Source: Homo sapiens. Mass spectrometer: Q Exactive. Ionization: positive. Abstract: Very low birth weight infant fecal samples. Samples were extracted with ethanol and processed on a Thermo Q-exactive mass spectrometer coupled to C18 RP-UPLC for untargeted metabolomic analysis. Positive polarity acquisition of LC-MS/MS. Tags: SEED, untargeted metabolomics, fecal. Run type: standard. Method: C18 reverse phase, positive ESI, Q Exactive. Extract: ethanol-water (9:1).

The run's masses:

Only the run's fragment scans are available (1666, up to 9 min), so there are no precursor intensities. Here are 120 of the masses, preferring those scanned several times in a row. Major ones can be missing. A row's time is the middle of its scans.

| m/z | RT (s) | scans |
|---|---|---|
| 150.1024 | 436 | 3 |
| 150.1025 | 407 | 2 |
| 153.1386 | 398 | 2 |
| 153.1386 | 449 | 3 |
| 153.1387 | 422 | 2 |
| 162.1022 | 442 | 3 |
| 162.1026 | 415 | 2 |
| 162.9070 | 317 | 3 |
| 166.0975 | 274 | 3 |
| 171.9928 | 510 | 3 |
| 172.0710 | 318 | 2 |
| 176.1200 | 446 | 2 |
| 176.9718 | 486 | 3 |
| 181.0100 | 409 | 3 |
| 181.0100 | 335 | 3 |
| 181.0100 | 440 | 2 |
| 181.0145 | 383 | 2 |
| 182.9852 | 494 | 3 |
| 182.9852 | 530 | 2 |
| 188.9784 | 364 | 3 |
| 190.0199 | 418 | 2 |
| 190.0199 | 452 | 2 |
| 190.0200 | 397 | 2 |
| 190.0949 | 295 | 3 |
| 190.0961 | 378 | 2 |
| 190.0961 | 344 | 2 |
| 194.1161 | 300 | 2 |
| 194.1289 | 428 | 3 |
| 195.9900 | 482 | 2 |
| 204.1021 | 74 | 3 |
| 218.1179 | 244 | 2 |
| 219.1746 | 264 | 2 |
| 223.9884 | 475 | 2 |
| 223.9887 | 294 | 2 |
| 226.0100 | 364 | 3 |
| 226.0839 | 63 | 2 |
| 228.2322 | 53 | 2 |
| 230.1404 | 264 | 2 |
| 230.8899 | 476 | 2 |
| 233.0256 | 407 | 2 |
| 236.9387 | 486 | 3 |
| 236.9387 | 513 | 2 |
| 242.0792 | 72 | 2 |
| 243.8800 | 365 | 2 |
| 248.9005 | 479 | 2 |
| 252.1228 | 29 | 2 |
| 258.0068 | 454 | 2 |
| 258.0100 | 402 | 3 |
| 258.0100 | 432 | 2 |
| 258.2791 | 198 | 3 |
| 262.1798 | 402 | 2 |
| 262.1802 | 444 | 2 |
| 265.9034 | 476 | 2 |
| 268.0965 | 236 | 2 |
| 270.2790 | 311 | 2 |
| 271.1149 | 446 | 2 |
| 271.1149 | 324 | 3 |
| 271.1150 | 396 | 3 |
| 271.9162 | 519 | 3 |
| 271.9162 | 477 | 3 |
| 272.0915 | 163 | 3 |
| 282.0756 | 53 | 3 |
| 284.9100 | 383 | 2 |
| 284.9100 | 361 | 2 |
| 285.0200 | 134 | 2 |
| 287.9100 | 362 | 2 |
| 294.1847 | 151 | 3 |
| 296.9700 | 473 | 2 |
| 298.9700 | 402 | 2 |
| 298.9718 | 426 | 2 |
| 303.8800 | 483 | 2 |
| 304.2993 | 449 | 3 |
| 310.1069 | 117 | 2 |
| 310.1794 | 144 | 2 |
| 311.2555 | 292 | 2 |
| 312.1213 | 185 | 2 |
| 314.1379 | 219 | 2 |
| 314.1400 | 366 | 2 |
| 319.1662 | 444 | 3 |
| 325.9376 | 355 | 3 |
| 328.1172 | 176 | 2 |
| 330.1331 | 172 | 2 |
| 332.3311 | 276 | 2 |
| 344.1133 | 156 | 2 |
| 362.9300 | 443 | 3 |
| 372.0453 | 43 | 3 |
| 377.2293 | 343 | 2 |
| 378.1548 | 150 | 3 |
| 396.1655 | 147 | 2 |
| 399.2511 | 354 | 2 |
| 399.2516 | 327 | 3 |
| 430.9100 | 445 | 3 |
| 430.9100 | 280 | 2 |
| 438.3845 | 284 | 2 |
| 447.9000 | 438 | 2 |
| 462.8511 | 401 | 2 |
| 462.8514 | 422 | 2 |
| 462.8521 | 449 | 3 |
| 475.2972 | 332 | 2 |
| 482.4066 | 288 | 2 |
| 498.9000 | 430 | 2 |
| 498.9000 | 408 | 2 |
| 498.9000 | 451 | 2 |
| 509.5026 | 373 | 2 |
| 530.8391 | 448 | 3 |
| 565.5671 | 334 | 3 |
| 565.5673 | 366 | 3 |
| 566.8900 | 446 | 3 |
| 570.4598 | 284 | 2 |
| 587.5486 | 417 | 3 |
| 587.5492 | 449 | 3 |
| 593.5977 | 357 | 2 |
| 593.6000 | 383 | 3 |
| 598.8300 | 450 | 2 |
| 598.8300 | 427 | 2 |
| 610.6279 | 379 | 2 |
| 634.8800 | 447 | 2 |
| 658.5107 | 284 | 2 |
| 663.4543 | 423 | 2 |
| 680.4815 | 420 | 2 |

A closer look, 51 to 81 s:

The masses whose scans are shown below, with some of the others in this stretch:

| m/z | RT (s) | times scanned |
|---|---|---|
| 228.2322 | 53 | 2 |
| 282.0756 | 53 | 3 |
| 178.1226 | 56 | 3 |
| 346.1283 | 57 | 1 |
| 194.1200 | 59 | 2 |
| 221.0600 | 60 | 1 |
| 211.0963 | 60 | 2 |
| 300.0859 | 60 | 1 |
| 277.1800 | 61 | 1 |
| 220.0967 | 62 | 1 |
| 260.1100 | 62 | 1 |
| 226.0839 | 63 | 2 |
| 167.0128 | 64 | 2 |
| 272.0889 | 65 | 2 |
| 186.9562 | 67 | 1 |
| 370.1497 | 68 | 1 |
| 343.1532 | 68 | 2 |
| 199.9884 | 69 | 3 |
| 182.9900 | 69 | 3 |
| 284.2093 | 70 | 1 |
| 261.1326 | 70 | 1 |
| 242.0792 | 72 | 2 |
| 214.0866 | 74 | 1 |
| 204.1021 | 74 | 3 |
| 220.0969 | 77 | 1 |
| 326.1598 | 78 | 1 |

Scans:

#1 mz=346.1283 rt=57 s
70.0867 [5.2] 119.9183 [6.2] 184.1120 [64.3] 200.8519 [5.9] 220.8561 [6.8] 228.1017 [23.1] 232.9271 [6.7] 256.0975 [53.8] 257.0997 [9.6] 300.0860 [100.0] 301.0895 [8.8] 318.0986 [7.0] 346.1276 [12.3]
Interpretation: Likely formula C18H19NO6 ([M+H]+, ion C18H20NO6+). Estimated probability 0.77.
Peaks: 346.1276 C18H20NO6+ (precursor); 318.0986 C16H16NO6+ (C2H4 lost); 300.0860 C16H14NO5+ (C2H6O lost); 256.0975 C15H14NO3+ (C3H6O3 lost); 228.1017 C14H14NO2+; 184.1120 C13H14N+

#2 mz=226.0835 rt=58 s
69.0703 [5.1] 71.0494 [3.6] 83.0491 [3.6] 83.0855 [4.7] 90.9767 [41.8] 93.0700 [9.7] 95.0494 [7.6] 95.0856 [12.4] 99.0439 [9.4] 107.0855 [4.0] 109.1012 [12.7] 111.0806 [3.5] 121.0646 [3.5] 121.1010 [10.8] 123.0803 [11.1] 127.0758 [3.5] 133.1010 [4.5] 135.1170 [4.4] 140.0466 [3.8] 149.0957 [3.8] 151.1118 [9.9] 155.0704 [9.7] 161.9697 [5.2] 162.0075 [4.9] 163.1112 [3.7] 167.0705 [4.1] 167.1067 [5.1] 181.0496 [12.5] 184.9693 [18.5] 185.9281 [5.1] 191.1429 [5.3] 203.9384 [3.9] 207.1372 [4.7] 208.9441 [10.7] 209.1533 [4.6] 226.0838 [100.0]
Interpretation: Low-mass fragments fit 107.0855 C8H11+, 95.0856 C7H11+, 93.0700 C7H9+, 83.0855 C6H11+, 69.0703 C5H9+. No formula scored well. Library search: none.

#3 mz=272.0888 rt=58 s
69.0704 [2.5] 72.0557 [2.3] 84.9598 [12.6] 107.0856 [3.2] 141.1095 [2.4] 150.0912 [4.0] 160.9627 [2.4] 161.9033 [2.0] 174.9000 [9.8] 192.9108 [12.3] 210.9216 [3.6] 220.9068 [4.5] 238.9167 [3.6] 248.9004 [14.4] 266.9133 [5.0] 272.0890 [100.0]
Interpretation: Reads as inorganic or metal-containing ion. Estimated probability 0.80.

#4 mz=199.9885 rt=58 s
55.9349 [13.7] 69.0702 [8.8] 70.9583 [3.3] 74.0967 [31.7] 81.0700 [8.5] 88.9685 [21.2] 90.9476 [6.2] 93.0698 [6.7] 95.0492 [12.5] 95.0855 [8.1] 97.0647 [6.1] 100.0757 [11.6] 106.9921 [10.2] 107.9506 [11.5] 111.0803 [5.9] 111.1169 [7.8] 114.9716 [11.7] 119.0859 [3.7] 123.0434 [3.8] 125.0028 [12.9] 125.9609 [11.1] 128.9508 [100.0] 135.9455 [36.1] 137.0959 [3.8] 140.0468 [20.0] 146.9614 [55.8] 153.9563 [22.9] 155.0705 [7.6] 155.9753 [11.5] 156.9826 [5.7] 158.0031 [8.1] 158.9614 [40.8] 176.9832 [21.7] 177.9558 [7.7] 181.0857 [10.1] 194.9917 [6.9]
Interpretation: Reads as inorganic or metal-containing ion. Estimated probability 0.80.

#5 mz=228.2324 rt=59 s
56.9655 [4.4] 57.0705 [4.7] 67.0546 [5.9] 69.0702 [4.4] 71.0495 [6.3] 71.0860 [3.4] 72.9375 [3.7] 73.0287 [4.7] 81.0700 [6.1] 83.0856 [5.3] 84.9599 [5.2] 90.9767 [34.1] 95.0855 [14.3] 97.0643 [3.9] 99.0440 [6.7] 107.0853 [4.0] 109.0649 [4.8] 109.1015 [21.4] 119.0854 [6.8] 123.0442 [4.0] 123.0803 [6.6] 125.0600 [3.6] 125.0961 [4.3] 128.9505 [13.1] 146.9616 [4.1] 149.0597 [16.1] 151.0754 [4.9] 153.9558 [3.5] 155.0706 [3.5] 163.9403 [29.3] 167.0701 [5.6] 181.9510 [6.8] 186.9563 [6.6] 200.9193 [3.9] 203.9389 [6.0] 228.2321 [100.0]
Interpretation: Tentative composition C14H30NO+.

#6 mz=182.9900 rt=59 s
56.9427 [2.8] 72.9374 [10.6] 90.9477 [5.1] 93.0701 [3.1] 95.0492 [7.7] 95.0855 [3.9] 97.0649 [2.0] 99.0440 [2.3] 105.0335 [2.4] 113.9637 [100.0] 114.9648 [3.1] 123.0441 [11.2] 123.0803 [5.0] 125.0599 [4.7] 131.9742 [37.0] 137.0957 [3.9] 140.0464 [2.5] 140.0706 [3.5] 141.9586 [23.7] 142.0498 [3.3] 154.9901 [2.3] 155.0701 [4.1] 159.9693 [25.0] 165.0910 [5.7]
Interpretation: Reads as inorganic or metal-containing ion. A better scan would help confirm this. Estimated probability 0.78.

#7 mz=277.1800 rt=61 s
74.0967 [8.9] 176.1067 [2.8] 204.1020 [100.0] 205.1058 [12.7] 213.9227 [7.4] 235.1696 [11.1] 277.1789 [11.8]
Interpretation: Tentative composition C17H25O3+. This spectrum alone may not be enough to confirm it. Much of the strong signal is not assigned to this ion.

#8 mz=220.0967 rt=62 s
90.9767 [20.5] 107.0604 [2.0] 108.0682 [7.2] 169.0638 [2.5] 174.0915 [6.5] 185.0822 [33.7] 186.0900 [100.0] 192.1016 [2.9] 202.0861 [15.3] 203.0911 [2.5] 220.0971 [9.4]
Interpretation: Composition C12H14NO3+; not identified further.

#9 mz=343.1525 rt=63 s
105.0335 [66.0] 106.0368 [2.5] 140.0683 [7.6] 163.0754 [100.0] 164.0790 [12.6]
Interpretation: [M+H]+ of C20H22O5; best candidate, uncertain: Di(propylene glycol) dibenzoate, CC(COCC(C)OC(=O)c1ccccc1)OC(=O)c1ccccc1. Estimated probability 0.61. Likely class: Benzene and substituted derivatives.
Peaks: 163.0754 C10H11O2+; 105.0335 C7H5O+
Possible structures for C20H22O5 [M+H]+ (probability): Di(propylene glycol) dibenzoate, CC(COCC(C)OC(=O)c1ccccc1)OC(=O)c1ccccc1 (61%); 2-(2-benzoyloxypropoxy)propyl benzoate, CC(COC(=O)c1ccccc1)OCC(C)OC(=O)c1ccccc1 (11%); 3-(3-benzoyloxypropoxy)propyl benzoate, O=C(OCCCOCCCOC(=O)c1ccccc1)c1ccccc1 (10%); 2-(1-benzoyloxypropan-2-yloxy)propyl benzoate, CC(COC(=O)c1ccccc1)OC(C)COC(=O)c1ccccc1 (9%); not listed (9%)

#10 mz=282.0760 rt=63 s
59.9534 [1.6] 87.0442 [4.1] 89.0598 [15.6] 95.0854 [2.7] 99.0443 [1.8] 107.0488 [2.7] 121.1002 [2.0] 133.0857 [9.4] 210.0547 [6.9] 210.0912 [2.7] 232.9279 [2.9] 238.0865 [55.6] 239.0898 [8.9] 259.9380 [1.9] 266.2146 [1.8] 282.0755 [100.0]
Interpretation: Tentative composition C16H12NO4+. Estimated probability 0.63.
Peaks: 282.0755 C16H12NO4+ (precursor); 238.0865 C15H12NO2+ (CO2 lost); 210.0912 C14H12NO+ (C2O3 lost); 210.0547 C13H8NO2+ (C3H4O2 lost); 107.0488 C7H7O+

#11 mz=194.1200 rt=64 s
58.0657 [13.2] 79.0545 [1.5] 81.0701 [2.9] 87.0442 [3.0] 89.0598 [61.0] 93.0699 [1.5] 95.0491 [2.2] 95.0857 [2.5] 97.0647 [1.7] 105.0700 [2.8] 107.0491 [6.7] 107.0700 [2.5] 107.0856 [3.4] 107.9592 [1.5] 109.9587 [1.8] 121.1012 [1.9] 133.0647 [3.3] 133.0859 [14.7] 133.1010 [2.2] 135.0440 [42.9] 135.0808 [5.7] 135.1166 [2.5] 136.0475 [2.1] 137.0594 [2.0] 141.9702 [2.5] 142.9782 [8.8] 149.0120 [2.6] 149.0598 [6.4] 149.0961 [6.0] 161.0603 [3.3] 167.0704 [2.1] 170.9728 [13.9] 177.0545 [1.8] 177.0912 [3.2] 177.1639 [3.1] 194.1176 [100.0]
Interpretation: Likely formula C11H15NO2 ([M+H]+, ion C11H16NO2+). Estimated probability 0.86.
Peaks: 194.1176 C11H16NO2+ (precursor); 177.0912 C11H13O2+ (NH3 lost); 149.0961 C10H13O+ (CH3NO lost); 149.0598 C9H9O2+ (C2H7N lost); 135.1166 C10H15+ (CHNO2 lost); 135.0808 C9H11O+ (C2H5NO lost); 135.0440 C8H7O2+ (C3H9N lost); 133.0647 C9H9O+ (C2H7NO lost); 107.0856 C8H11+ (C3H5NO2 lost); 107.0491 C7H7O+ (C4H9NO lost); 105.0700 C8H9+ (C3H7NO2 lost); 95.0857 C7H11+ (C4H5NO2 lost); 87.0442 C4H7O2+; 81.0701 C6H9+; 58.0657 C3H8N+

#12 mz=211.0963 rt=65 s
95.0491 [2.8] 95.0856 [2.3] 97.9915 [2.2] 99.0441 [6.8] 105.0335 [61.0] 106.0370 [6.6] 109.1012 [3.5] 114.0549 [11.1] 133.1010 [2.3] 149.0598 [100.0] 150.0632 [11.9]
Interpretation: Tentatively 2-(2-Hydroxyethoxy)ethyl benzoate, O=C(OCCOCCO)c1ccccc1 or a related isomer (C11H14O4, [M+H]+). Estimated probability 0.52. Likely class: Benzene and substituted derivatives.
Peaks: 149.0598 C9H9O2+ (C2H6O2 lost); 105.0335 C7H5O+; 99.0441 C5H7O2+
Possible structures for C11H14O4 [M+H]+ (probability): 2-(2-Hydroxyethoxy)ethyl benzoate, O=C(OCCOCCO)c1ccccc1 (43%); not listed (57%)

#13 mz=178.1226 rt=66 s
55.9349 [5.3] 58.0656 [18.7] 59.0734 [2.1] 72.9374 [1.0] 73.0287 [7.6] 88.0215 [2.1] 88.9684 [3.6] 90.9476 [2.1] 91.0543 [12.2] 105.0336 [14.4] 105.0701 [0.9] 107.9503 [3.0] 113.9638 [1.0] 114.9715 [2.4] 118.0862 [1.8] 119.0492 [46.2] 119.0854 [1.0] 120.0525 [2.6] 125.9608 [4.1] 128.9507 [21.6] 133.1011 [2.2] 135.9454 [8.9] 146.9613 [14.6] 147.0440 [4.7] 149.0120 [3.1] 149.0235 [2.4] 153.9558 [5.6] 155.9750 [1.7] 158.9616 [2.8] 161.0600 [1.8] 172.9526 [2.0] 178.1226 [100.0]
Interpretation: Likely formula C11H16NO ([M]+, ion C11H16NO+). Estimated probability 0.83.
Peaks: 178.1226 C11H16NO+ (precursor); 133.1011 C10H13+ (CH3NO lost); 119.0492 C8H7O+ (C3H9N lost); 105.0336 C7H5O+ (C4H11N lost); 91.0543 C7H7+ (C4H9NO lost); 58.0656 C3H8N+
Possible structures for C11H16NO [M]+ (probability): trimethyl(phenacyl)azanium, C[N+](C)(C)CC(=O)c1ccccc1 (52%); not listed (48%)

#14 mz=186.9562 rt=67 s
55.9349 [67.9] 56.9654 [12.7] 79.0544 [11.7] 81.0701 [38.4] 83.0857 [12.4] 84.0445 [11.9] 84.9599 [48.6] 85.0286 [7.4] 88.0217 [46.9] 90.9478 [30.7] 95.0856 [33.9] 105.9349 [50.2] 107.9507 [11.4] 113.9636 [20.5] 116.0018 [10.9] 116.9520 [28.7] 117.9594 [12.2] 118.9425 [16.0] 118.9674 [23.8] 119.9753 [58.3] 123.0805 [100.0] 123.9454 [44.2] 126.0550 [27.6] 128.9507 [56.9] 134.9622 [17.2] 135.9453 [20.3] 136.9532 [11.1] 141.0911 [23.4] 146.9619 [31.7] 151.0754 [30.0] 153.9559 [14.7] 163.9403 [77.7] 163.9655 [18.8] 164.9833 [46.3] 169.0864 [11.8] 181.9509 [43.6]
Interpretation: Reads as inorganic or metal-containing ion. Estimated probability 0.80.

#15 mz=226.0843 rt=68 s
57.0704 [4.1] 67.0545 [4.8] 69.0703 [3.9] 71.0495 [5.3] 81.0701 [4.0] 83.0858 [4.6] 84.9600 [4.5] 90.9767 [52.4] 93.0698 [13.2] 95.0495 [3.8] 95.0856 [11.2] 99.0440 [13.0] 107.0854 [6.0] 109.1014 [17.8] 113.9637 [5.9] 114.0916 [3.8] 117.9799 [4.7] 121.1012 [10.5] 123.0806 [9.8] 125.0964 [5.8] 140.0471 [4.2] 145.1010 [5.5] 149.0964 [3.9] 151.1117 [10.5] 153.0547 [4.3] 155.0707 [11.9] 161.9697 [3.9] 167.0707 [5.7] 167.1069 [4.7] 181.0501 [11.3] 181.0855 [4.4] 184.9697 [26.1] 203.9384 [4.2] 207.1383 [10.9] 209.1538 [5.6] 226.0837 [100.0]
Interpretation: Tentative composition C12H13NNaO2+. Another ion of the same compound would help confirm this.

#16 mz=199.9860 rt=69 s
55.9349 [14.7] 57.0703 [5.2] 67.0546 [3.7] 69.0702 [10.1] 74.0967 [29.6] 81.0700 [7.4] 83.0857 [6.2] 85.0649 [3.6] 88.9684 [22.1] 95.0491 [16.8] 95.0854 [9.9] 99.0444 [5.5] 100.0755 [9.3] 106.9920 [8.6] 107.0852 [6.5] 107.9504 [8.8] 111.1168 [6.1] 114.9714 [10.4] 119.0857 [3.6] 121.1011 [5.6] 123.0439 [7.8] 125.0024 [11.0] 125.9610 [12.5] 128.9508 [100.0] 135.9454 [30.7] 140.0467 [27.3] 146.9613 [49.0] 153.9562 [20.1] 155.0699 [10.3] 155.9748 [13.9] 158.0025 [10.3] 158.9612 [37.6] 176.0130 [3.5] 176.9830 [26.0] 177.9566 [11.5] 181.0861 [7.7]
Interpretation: Reads as inorganic or metal-containing ion. Estimated probability 0.80.

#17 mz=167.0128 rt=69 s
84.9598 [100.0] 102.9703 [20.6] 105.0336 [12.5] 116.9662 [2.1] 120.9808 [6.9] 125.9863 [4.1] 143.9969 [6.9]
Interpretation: Reads as inorganic or metal-containing ion. Estimated probability 0.80.

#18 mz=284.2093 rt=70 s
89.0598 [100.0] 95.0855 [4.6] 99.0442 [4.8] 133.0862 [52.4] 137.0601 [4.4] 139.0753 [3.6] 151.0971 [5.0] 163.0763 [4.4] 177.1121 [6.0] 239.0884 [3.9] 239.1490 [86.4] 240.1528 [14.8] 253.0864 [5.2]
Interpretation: [M+NH4]+ of C12H26O6; best candidate, uncertain: 3,6,9,12,15-Pentaoxaheptadecan-1-ol, CCOCCOCCOCCOCCOCCO. Estimated probability 0.54. Likely class: Organooxygen compounds.
Peaks: 239.1490 C10H23O6+ (C2H7N lost); 151.0971 C6H15O4+; 137.0601 C8H9O2+; 133.0862 C6H13O3+; 99.0442 C5H7O2+; 95.0855 C7H11+; 89.0598 C4H9O2+
Possible structures for C12H26O6 [M+NH4]+ (probability): 3,6,9,12,15-Pentaoxaheptadecan-1-ol, CCOCCOCCOCCOCCOCCO (54%); not listed (46%)

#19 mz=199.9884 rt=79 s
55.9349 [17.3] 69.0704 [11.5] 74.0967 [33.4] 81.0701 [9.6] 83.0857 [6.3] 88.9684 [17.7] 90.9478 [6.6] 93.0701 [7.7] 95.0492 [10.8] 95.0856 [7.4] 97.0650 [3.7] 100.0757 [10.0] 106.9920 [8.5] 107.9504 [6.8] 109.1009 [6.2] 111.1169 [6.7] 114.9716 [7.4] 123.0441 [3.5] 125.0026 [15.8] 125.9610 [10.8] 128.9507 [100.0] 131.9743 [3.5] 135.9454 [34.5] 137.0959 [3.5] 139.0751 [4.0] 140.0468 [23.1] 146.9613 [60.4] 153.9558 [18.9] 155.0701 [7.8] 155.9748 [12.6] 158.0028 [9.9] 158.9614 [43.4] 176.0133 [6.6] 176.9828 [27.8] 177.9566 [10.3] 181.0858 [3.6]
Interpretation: Reads as inorganic or metal-containing ion. Estimated probability 0.80.

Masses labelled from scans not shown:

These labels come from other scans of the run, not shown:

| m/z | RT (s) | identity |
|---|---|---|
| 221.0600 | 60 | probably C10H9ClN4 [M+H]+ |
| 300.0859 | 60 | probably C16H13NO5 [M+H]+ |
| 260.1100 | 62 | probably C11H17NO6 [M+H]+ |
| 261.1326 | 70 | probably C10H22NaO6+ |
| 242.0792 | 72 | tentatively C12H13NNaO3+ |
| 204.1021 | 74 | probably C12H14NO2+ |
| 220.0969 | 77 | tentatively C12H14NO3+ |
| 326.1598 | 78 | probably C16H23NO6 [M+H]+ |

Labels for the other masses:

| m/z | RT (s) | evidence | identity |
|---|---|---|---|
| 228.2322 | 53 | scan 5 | tentatively C14H30NO+ |
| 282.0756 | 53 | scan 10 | tentatively C16H12NO4+ |
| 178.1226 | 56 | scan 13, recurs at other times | probably C11H16NO [M]+ (perhaps background, or a peak's tail) |
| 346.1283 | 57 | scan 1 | probably C18H19NO6 [M+H]+ |
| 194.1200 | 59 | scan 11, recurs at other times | probably C11H15NO2 [M+H]+ (perhaps background, or a peak's tail) |
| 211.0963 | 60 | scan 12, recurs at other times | tentatively 2-(2-Hydroxyethoxy)ethyl benzoate or an isomer, C11H14O4 [M+H]+, usually a lab contaminant (perhaps background, or a peak's tail) |
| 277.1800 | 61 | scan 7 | tentatively C17H25O3+ (the spectrum may be mixed) |
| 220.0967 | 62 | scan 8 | probably C12H14NO3+ |
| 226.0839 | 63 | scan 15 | tentatively C12H13NNaO2+ |
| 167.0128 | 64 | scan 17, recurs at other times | probably an inorganic or metal-containing ion (perhaps background, or a peak's tail) |
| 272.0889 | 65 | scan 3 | probably an inorganic or metal-containing ion |
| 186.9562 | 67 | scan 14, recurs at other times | probably an inorganic or metal-containing ion (perhaps background, or a peak's tail) |
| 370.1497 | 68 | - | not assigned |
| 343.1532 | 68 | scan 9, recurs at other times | tentatively Di(propylene glycol) dibenzoate, C20H22O5 [M+H]+, usually a lab contaminant (perhaps background, or a peak's tail) |
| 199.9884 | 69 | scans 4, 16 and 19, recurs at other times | probably an inorganic or metal-containing ion (perhaps background, or a peak's tail) |
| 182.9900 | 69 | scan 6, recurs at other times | probably an inorganic or metal-containing ion (perhaps background, or a peak's tail) |
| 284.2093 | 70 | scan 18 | tentatively 3,6,9,12,15-Pentaoxaheptadecan-1-ol, C12H26O6 [M+NH4]+, usually a lab contaminant |
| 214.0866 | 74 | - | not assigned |